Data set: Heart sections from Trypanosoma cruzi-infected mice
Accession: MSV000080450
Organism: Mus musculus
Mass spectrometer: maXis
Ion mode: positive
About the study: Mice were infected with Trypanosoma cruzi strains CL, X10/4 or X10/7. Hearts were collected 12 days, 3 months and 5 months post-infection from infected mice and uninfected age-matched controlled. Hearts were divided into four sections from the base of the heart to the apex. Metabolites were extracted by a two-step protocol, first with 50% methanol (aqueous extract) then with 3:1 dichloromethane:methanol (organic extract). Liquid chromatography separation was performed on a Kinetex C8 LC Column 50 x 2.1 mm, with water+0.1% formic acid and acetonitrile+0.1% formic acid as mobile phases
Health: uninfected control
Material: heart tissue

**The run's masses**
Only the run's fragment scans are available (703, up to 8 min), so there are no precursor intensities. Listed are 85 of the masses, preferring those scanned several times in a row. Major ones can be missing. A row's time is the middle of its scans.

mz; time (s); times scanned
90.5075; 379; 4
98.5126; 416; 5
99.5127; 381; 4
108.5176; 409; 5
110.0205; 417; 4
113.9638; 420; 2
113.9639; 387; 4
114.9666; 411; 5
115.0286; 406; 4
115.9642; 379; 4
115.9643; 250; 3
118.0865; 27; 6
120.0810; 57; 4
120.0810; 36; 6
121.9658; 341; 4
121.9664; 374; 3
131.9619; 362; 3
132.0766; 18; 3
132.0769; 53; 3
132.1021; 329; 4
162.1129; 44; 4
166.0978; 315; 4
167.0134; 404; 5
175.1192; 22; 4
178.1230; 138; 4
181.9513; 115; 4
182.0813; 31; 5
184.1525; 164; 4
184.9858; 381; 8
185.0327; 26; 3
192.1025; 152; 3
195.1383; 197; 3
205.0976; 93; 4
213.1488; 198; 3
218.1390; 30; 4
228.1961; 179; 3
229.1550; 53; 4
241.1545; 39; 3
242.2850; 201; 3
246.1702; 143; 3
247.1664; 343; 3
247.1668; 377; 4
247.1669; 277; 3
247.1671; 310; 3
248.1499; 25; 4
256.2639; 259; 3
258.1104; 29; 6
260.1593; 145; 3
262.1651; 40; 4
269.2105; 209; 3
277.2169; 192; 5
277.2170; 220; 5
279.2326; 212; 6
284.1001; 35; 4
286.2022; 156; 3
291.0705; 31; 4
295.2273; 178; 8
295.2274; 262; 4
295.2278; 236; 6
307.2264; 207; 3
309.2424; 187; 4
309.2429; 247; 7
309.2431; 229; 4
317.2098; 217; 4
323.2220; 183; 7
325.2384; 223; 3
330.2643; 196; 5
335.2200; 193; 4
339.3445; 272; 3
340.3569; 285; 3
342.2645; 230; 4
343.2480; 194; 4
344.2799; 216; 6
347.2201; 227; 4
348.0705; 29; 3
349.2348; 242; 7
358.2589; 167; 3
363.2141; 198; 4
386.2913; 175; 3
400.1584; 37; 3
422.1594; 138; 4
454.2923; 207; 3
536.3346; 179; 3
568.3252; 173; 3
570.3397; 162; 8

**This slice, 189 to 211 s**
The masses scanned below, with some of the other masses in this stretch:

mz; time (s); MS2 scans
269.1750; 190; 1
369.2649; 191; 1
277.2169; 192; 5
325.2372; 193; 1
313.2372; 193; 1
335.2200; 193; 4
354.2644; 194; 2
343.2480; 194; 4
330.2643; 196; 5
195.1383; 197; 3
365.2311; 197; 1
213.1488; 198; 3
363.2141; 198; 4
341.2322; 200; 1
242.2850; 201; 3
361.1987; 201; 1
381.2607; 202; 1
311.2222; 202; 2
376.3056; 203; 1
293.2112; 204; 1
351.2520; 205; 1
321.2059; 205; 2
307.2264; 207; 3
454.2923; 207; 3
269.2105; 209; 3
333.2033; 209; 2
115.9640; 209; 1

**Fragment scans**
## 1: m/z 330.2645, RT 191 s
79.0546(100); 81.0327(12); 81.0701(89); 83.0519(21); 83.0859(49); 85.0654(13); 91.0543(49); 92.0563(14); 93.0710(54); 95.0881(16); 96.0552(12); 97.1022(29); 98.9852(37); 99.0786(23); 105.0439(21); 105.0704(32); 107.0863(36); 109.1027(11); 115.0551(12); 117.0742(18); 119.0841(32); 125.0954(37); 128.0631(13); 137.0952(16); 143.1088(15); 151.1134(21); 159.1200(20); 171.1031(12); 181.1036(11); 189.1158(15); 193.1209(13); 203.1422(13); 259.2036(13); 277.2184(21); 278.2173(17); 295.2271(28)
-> The ion is C18H36NO4+. Estimated probability 1.00.
Fragment ions: m/z 79.0546 C6H7+; m/z 81.0327 C5H5O+; m/z 81.0701 C6H9+; m/z 83.0859 C6H11+; m/z 85.0654 C5H9O+; m/z 91.0543 C7H7+; m/z 93.0710 C7H9+; m/z 97.1022 C7H13+; m/z 105.0704 C8H9+; m/z 107.0863 C8H11+; m/z 109.1027 C8H13+; m/z 115.0551 C9H7+; m/z 125.0954 C8H13O+; m/z 137.0952 C9H13O+; m/z 151.1134 C10H15O+; m/z 171.1031 C9H15O3+ (loss of C9H21NO); m/z 277.2184 C18H29O2+ (loss of 2 H2O + NH3); m/z 295.2271 C18H31O3+ (loss of H2O + NH3)

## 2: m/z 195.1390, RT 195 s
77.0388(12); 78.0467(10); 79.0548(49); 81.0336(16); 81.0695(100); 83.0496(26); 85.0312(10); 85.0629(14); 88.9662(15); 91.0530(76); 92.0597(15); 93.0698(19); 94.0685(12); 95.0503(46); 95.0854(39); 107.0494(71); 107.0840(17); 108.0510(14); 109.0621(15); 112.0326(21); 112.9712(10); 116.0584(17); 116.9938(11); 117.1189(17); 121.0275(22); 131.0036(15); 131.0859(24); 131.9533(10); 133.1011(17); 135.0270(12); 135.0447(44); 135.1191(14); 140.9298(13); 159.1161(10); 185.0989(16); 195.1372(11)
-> Tentative composition C12H19O2+. Estimated probability 0.88.
Fragment ions: m/z 77.0388 C6H5+ (loss of C6H14O2); m/z 79.0548 C6H7+ (loss of C6H12O2); m/z 81.0336 C5H5O+ (loss of C7H14O); m/z 81.0695 C6H9+ (loss of C6H10O2); m/z 83.0496 C5H7O+ (loss of C7H12O); m/z 91.0530 C7H7+ (loss of C5H12O2); m/z 93.0698 C7H9+ (loss of C5H10O2); m/z 95.0503 C6H7O+ (loss of C6H12O); m/z 95.0854 C7H11+ (loss of C5H8O2); m/z 107.0494 C7H7O+ (loss of C5H12O); m/z 131.0859 C10H11+; m/z 133.1011 C10H13+ (loss of C2H6O2); m/z 159.1161 C12H15+ (loss of 2 H2O); m/z 195.1372 precursor
Possible structures for C12H18O2 [M+H]+ (probability): C=C(C)C1CC=C(C)C(OC(C)=O)C1 (0.25); (4-prop-1-en-2-ylcyclohexen-1-yl)methyl acetate, C=C(C)C1CC=C(COC(C)=O)CC1 (0.04); not listed (0.71)

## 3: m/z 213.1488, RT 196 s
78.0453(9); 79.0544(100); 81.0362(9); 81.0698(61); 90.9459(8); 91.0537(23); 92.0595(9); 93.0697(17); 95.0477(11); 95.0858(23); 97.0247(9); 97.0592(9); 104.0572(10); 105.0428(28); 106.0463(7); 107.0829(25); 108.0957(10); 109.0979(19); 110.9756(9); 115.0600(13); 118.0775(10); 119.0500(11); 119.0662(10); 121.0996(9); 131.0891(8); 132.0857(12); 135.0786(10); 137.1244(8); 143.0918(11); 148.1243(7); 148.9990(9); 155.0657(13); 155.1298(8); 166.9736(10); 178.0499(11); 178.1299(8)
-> Tentative composition C12H21O3+. Estimated probability 0.85.
Fragment ions: m/z 79.0544 C6H7+ (loss of C6H14O3); m/z 81.0698 C6H9+ (loss of C6H12O3); m/z 91.0537 C7H7+; m/z 93.0697 C7H9+ (loss of C5H12O3); m/z 95.0858 C7H11+ (loss of C5H10O3)

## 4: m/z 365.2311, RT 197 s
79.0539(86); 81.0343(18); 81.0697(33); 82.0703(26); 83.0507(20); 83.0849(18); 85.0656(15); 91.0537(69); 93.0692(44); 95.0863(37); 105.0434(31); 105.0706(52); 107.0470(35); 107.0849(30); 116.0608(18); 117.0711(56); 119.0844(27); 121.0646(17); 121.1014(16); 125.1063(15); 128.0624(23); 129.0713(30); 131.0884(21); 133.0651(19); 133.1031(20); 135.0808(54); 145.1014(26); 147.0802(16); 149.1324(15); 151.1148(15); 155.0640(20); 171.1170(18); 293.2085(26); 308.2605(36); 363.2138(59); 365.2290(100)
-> Fragments with one fitting formula: 117.0711 C9H9+, 105.0706 C8H9+, 95.0863 C7H11+, 83.0849 C6H11+, 83.0507 C5H7O+.

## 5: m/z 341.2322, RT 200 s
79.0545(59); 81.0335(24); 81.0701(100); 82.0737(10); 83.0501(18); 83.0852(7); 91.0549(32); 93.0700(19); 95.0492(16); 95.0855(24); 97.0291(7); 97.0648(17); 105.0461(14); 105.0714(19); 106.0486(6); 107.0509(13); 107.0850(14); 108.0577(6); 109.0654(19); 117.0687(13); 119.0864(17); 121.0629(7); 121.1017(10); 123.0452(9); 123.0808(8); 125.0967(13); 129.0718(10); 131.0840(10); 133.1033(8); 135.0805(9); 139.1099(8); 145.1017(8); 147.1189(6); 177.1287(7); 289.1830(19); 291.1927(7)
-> The ion is C19H33O5+. Estimated probability 0.91.
Fragment ions: m/z 79.0545 C6H7+; m/z 81.0335 C5H5O+; m/z 81.0701 C6H9+; m/z 83.0501 C5H7O+; m/z 83.0852 C6H11+; m/z 91.0549 C7H7+; m/z 93.0700 C7H9+; m/z 95.0492 C6H7O+; m/z 95.0855 C7H11+; m/z 97.0291 C5H5O2+; m/z 97.0648 C6H9O+; m/z 105.0714 C8H9+; m/z 107.0509 C7H7O+; m/z 107.0850 C8H11+; m/z 109.0654 C7H9O+; m/z 117.0687 C9H9+; m/z 119.0864 C9H11+; m/z 121.1017 C9H13+; m/z 123.0452 C7H7O2+; m/z 123.0808 C8H11O+; m/z 125.0967 C8H13O+; m/z 129.0718 C10H9+; m/z 133.1033 C10H13+; m/z 135.0805 C9H11O+; m/z 145.1017 C11H13+; m/z 147.1189 C11H15+ (loss of C8H18O5); m/z 177.1287 C12H17O+ (loss of C7H16O4); m/z 289.1830 C18H25O3+

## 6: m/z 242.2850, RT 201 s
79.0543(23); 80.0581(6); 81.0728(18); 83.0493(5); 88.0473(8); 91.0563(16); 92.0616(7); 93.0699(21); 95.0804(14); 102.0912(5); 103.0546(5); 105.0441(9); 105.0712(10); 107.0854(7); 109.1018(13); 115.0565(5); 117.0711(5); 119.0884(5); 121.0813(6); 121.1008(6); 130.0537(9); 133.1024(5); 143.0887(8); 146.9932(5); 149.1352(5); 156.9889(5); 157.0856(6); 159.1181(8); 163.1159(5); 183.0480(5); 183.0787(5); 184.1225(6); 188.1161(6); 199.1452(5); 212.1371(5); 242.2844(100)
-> Tentative composition C16H36N+.

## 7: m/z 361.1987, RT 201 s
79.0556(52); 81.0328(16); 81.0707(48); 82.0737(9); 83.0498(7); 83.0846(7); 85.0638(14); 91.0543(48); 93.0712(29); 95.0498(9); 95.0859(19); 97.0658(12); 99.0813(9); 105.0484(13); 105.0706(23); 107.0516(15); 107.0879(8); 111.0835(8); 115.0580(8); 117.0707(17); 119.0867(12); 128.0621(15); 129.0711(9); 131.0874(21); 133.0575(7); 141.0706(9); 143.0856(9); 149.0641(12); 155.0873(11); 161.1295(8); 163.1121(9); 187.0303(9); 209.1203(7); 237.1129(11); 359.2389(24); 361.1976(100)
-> The ion is C19H30NaO5+. Another ion of the same compound would help confirm this. Estimated probability 0.93.
Fragment ions: m/z 79.0556 C6H7+; m/z 81.0707 C6H9+; m/z 83.0498 C5H7O+; m/z 83.0846 C6H11+; m/z 85.0638 C5H9O+; m/z 91.0543 C7H7+; m/z 93.0712 C7H9+; m/z 95.0498 C6H7O+; m/z 95.0859 C7H11+; m/z 97.0658 C6H9O+; m/z 99.0813 C6H11O+; m/z 105.0706 C8H9+; m/z 117.0707 C9H9+; m/z 119.0867 C9H11+; m/z 129.0711 C10H9+; m/z 131.0874 C10H11+; m/z 141.0706 C11H9+; m/z 143.0856 C11H11+; m/z 155.0873 C12H11+; m/z 163.1121 C11H15O+ (loss of C8H15NaO4); m/z 361.1976 precursor

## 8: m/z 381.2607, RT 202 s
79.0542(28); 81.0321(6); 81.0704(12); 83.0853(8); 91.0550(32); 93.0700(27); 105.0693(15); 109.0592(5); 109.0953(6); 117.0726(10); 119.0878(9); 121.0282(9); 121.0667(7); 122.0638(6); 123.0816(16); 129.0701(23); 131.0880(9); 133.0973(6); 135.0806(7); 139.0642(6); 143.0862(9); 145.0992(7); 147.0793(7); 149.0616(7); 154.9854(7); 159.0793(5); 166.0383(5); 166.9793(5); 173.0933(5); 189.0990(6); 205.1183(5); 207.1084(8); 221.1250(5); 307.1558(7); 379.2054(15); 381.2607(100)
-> Tentative composition C22H37O5+. Estimated probability 0.68.
Fragment ions: m/z 79.0542 C6H7+; m/z 81.0704 C6H9+; m/z 83.0853 C6H11+; m/z 91.0550 C7H7+; m/z 93.0700 C7H9+; m/z 105.0693 C8H9+; m/z 121.0282 C7H5O2+; m/z 121.0667 C8H9O+; m/z 123.0816 C8H11O+; m/z 129.0701 C10H9+; m/z 135.0806 C9H11O+; m/z 143.0862 C11H11+; m/z 147.0793 C10H11O+; m/z 149.0616 C9H9O2+; m/z 381.2607 precursor

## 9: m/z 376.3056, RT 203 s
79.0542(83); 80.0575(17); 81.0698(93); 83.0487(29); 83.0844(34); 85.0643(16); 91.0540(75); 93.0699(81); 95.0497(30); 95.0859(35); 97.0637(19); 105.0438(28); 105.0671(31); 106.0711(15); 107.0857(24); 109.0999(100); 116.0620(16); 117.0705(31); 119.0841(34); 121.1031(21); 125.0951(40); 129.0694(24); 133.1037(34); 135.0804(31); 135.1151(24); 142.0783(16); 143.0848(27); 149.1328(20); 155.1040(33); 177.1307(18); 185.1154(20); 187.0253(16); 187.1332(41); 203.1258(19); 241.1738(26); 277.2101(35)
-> Tentative composition C20H42NO5+. This spectrum alone may not be enough to confirm it. Estimated probability 0.62.
Fragment ions: m/z 79.0542 C6H7+; m/z 81.0698 C6H9+; m/z 83.0487 C5H7O+; m/z 83.0844 C6H11+; m/z 85.0643 C5H9O+; m/z 91.0540 C7H7+; m/z 93.0699 C7H9+; m/z 95.0497 C6H7O+; m/z 95.0859 C7H11+; m/z 97.0637 C6H9O+; m/z 107.0857 C8H11+; m/z 109.0999 C8H13+; m/z 117.0705 C9H9+; m/z 121.1031 C9H13+; m/z 125.0951 C8H13O+; m/z 129.0694 C10H9+; m/z 135.0804 C9H11O+; m/z 143.0848 C11H11+; m/z 149.1328 C11H17+; m/z 187.1332 C10H19O3+ (loss of C10H23NO2)

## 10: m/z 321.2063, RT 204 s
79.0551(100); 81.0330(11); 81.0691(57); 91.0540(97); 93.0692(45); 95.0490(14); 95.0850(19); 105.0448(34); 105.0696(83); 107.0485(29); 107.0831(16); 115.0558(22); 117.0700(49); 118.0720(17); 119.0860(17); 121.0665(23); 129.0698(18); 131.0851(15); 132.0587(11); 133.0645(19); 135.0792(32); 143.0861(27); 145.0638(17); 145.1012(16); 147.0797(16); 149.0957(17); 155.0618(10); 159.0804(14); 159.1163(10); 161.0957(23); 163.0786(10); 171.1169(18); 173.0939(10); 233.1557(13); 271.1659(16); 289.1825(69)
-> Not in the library, but it fragments like a known compound (CCC=CC=CC1(C)OC(=CC(CO)OC)CC1=O) offset by +54.0470 = +C4H6. Likely C19H28O4, observed as [M+H]+. The link is tentative.
Fragment ions: m/z 79.0551 C6H7+; m/z 81.0330 C5H5O+; m/z 91.0540 C7H7+; m/z 93.0692 C7H9+; m/z 95.0490 C6H7O+; m/z 105.0696 C8H9+; m/z 107.0485 C7H7O+; m/z 115.0558 C9H7+; m/z 117.0700 C9H9+; m/z 119.0860 C9H11+; m/z 121.0665 C8H9O+; m/z 129.0698 C10H9+ (loss of C9H20O4); m/z 131.0851 C10H11+ (loss of C9H18O4); m/z 133.0645 C9H9O+ (loss of C10H20O3); m/z 135.0792 C9H11O+ (loss of C10H18O3); m/z 143.0861 C11H11+ (loss of C8H18O4); m/z 145.0638 C10H9O+ (loss of C9H20O3); m/z 145.1012 C11H13+ (loss of C8H16O4); m/z 147.0797 C10H11O+ (loss of C9H18O3); m/z 149.0957 C10H13O+ (loss of C9H16O3); m/z 159.0804 C11H11O+ (loss of C8H18O3); m/z 159.1163 C12H15+ (loss of C7H14O4); m/z 161.0957 C11H13O+ (loss of C8H16O3); m/z 171.1169 C13H15+ (loss of C6H14O4)

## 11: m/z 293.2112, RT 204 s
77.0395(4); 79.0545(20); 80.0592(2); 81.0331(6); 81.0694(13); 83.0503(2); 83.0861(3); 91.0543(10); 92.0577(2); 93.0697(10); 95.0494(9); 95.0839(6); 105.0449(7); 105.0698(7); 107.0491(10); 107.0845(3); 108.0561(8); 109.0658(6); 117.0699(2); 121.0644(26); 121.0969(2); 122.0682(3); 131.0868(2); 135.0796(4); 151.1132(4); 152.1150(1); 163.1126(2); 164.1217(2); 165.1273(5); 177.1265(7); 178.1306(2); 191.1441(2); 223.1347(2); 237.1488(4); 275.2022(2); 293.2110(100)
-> The ion is C18H29O3+. Estimated probability 1.00.
Fragment ions: m/z 77.0395 C6H5+; m/z 79.0545 C6H7+; m/z 81.0331 C5H5O+; m/z 81.0694 C6H9+; m/z 83.0503 C5H7O+; m/z 83.0861 C6H11+; m/z 91.0543 C7H7+; m/z 93.0697 C7H9+; m/z 95.0494 C6H7O+ (loss of C12H22O2); m/z 105.0698 C8H9+ (loss of C10H20O3); m/z 107.0491 C7H7O+ (loss of C11H22O2); m/z 107.0845 C8H11+ (loss of C10H18O3); m/z 109.0658 C7H9O+ (loss of C11H20O2); m/z 117.0699 C9H9+ (loss of C9H20O3); m/z 121.0644 C8H9O+ (loss of C10H20O2); m/z 131.0868 C10H11+ (loss of C8H18O3); m/z 135.0796 C9H11O+ (loss of C9H18O2); m/z 151.1132 C10H15O+ (loss of C8H14O2); m/z 163.1126 C11H15O+ (loss of C7H14O2); m/z 165.1273 C11H17O+ (loss of C7H12O2); m/z 177.1265 C12H17O+ (loss of C6H12O2); m/z 191.1441 C13H19O+ (loss of C5H10O2); m/z 223.1347 C13H19O3+ (loss of C5H10); m/z 237.1488 C14H21O3+ (loss of C4H8); m/z 275.2022 C18H27O2+ (loss of H2O); m/z 293.2110 precursor

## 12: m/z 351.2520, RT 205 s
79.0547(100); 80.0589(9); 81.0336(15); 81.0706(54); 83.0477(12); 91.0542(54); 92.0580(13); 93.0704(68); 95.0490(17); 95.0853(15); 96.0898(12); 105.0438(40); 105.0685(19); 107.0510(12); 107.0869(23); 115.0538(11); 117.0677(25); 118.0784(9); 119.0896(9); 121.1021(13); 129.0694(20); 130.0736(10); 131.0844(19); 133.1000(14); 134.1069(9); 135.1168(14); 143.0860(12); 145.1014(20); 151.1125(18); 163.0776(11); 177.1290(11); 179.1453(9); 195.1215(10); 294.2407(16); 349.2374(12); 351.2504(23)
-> The ion is C21H35O4+. Estimated probability 1.00.
Fragment ions: m/z 79.0547 C6H7+; m/z 81.0336 C5H5O+; m/z 81.0706 C6H9+; m/z 91.0542 C7H7+; m/z 93.0704 C7H9+; m/z 95.0490 C6H7O+; m/z 95.0853 C7H11+; m/z 107.0869 C8H11+; m/z 115.0538 C9H7+; m/z 121.1021 C9H13+; m/z 129.0694 C10H9+; m/z 131.0844 C10H11+; m/z 133.1000 C10H13+; m/z 135.1168 C10H15+; m/z 143.0860 C11H11+; m/z 145.1014 C11H13+; m/z 151.1125 C10H15O+; m/z 177.1290 C12H17O+ (loss of C9H18O3); m/z 179.1453 C12H19O+ (loss of C9H16O3); m/z 351.2504 precursor

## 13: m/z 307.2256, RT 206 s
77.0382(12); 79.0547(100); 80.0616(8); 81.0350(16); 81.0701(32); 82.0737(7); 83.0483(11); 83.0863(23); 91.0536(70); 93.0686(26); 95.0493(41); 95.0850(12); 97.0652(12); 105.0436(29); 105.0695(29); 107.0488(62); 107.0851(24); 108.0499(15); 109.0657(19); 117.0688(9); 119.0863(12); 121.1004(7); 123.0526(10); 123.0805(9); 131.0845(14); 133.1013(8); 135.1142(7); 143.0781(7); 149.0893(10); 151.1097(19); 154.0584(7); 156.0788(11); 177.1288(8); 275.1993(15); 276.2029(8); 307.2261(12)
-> The ion is C19H31O3+. Estimated probability 1.00.
Fragment ions: m/z 77.0382 C6H5+; m/z 79.0547 C6H7+; m/z 81.0350 C5H5O+; m/z 81.0701 C6H9+; m/z 83.0483 C5H7O+; m/z 83.0863 C6H11+; m/z 91.0536 C7H7+; m/z 93.0686 C7H9+; m/z 95.0493 C6H7O+; m/z 95.0850 C7H11+; m/z 97.0652 C6H9O+; m/z 105.0695 C8H9+; m/z 107.0488 C7H7O+; m/z 107.0851 C8H11+; m/z 109.0657 C7H9O+ (loss of C12H22O2); m/z 117.0688 C9H9+ (loss of C10H22O3); m/z 119.0863 C9H11+ (loss of C10H20O3); m/z 121.1004 C9H13+ (loss of C10H18O3); m/z 123.0805 C8H11O+ (loss of C11H20O2); m/z 131.0845 C10H11+ (loss of C9H20O3); m/z 133.1013 C10H13+ (loss of C9H18O3); m/z 177.1288 C12H17O+ (loss of C7H14O2); m/z 275.1993 C18H27O2+ (loss of CH4O); m/z 307.2261 precursor

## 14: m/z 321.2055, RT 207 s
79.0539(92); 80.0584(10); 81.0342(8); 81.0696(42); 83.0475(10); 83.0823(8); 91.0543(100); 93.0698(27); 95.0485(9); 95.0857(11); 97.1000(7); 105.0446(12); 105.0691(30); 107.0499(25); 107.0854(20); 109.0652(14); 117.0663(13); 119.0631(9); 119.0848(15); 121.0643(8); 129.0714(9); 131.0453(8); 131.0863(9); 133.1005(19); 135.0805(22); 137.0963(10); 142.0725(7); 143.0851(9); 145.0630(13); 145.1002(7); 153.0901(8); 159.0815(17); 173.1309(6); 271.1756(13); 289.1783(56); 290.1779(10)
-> The ion is C19H29O4+. Estimated probability 1.00.
Fragment ions: m/z 79.0539 C6H7+; m/z 81.0342 C5H5O+; m/z 81.0696 C6H9+; m/z 91.0543 C7H7+; m/z 93.0698 C7H9+; m/z 95.0485 C6H7O+; m/z 95.0857 C7H11+; m/z 97.1000 C7H13+; m/z 105.0691 C8H9+; m/z 107.0499 C7H7O+; m/z 107.0854 C8H11+; m/z 109.0652 C7H9O+; m/z 119.0848 C9H11+; m/z 121.0643 C8H9O+; m/z 129.0714 C10H9+ (loss of C9H20O4); m/z 131.0863 C10H11+ (loss of C9H18O4); m/z 133.1005 C10H13+ (loss of C9H16O4); m/z 135.0805 C9H11O+ (loss of C10H18O3); m/z 137.0963 C9H13O+ (loss of C10H16O3); m/z 143.0851 C11H11+ (loss of C8H18O4); m/z 145.1002 C11H13+ (loss of C8H16O4); m/z 153.0901 C9H13O2+ (loss of C10H16O2); m/z 159.0815 C11H11O+ (loss of C8H18O3); m/z 289.1783 C18H25O3+ (loss of CH4O)

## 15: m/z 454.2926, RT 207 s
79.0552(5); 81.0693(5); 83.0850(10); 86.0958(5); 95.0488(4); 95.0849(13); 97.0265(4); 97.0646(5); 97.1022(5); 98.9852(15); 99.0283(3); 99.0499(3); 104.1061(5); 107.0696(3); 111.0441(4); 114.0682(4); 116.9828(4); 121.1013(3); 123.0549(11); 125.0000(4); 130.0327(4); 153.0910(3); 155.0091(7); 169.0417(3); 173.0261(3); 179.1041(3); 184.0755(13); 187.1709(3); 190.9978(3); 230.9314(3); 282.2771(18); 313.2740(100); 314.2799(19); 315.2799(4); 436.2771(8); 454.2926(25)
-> The ion is C21H45NO7P+. Estimated probability 0.99. Likely class: Glycerophospholipids.
Fragment ions: m/z 79.0552 C6H7+; m/z 81.0693 C6H9+; m/z 83.0850 C6H11+; m/z 86.0958 C5H12N+; m/z 95.0849 C7H11+; m/z 97.0646 C6H9O+; m/z 97.1022 C7H13+; m/z 98.9852 H4O4P+; m/z 104.1061 C5H14NO+; m/z 125.0000 C2H6O4P+; m/z 313.2740 C19H37O3+ (loss of C2H8NO4P); m/z 454.2926 precursor

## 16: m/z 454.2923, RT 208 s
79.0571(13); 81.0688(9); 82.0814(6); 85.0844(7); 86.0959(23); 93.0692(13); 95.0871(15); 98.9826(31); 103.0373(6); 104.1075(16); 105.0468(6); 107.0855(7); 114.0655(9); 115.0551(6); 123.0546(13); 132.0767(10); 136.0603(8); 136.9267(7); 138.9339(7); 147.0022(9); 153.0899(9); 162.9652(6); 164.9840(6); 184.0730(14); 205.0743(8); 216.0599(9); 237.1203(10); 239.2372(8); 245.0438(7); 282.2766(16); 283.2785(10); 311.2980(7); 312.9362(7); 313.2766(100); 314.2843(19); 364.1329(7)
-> The ion is C21H45NO7P+. Estimated probability 0.93.
Fragment ions: m/z 81.0688 C6H9+; m/z 86.0959 C5H12N+; m/z 93.0692 C7H9+; m/z 95.0871 C7H11+; m/z 104.1075 C5H14NO+; m/z 107.0855 C8H11+; m/z 115.0551 C9H7+; m/z 136.0603 C4H10NO4+; m/z 153.0899 C9H13O2+; m/z 184.0730 C5H15NO4P+; m/z 239.2372 C16H31O+; m/z 311.2980 C20H39O2+ (loss of CH6NO5P); m/z 313.2766 C19H37O3+ (loss of C2H8NO4P)

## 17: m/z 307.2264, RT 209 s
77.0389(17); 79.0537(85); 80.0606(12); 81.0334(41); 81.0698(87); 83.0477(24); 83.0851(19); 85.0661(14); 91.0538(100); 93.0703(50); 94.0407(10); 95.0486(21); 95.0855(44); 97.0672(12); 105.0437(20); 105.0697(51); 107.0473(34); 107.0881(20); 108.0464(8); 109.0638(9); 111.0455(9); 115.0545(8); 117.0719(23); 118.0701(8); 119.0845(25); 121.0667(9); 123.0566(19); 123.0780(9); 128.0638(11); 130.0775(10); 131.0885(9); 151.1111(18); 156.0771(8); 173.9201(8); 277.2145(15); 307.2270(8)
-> The ion is C19H31O3+. Estimated probability 1.00.
Fragment ions: m/z 77.0389 C6H5+; m/z 79.0537 C6H7+; m/z 81.0334 C5H5O+; m/z 81.0698 C6H9+; m/z 83.0851 C6H11+; m/z 85.0661 C5H9O+; m/z 91.0538 C7H7+; m/z 93.0703 C7H9+; m/z 95.0486 C6H7O+; m/z 95.0855 C7H11+; m/z 105.0697 C8H9+; m/z 109.0638 C7H9O+ (loss of C12H22O2); m/z 111.0455 C6H7O2+ (loss of C13H24O); m/z 115.0545 C9H7+; m/z 119.0845 C9H11+ (loss of C10H20O3); m/z 121.0667 C8H9O+ (loss of C11H22O2); m/z 151.1111 C10H15O+ (loss of C9H16O2); m/z 277.2145 C18H29O2+ (loss of CH2O); m/z 307.2270 precursor

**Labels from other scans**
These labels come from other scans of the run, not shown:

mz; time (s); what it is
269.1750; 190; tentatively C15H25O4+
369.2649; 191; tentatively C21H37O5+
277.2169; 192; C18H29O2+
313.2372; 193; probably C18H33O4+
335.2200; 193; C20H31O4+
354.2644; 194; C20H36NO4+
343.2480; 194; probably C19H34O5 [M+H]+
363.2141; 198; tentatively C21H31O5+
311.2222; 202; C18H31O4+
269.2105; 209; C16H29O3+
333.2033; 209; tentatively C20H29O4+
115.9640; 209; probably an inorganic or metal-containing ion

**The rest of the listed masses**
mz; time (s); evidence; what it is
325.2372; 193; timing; probably [M+H-H2O]+ of the molecule that gives 343.2480 (C19H34O5)
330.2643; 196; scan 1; C18H36NO4+
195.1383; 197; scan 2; tentatively C12H19O2+
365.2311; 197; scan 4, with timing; probably [M+Na]+ of the molecule that gives 343.2480 (C19H34O5)
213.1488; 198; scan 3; tentatively C12H21O3+
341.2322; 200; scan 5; C19H33O5+
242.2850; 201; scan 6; tentatively C16H36N+
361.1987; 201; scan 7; probably C19H30NaO5+
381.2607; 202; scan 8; tentatively C22H37O5+
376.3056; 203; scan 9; tentatively C20H42NO5+
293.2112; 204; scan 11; C18H29O3+
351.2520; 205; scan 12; C21H35O4+
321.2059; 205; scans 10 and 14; probably C19H28O4 [M+H]+
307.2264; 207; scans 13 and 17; C19H31O3+
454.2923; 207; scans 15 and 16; C21H45NO7P+

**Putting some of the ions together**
- At 194 s, 3 masses probably come from one molecule, C19H34O5: 343.2480 [M+H]+, 365.2311 [M+Na]+ and 325.2372 [M+H-H2O]+.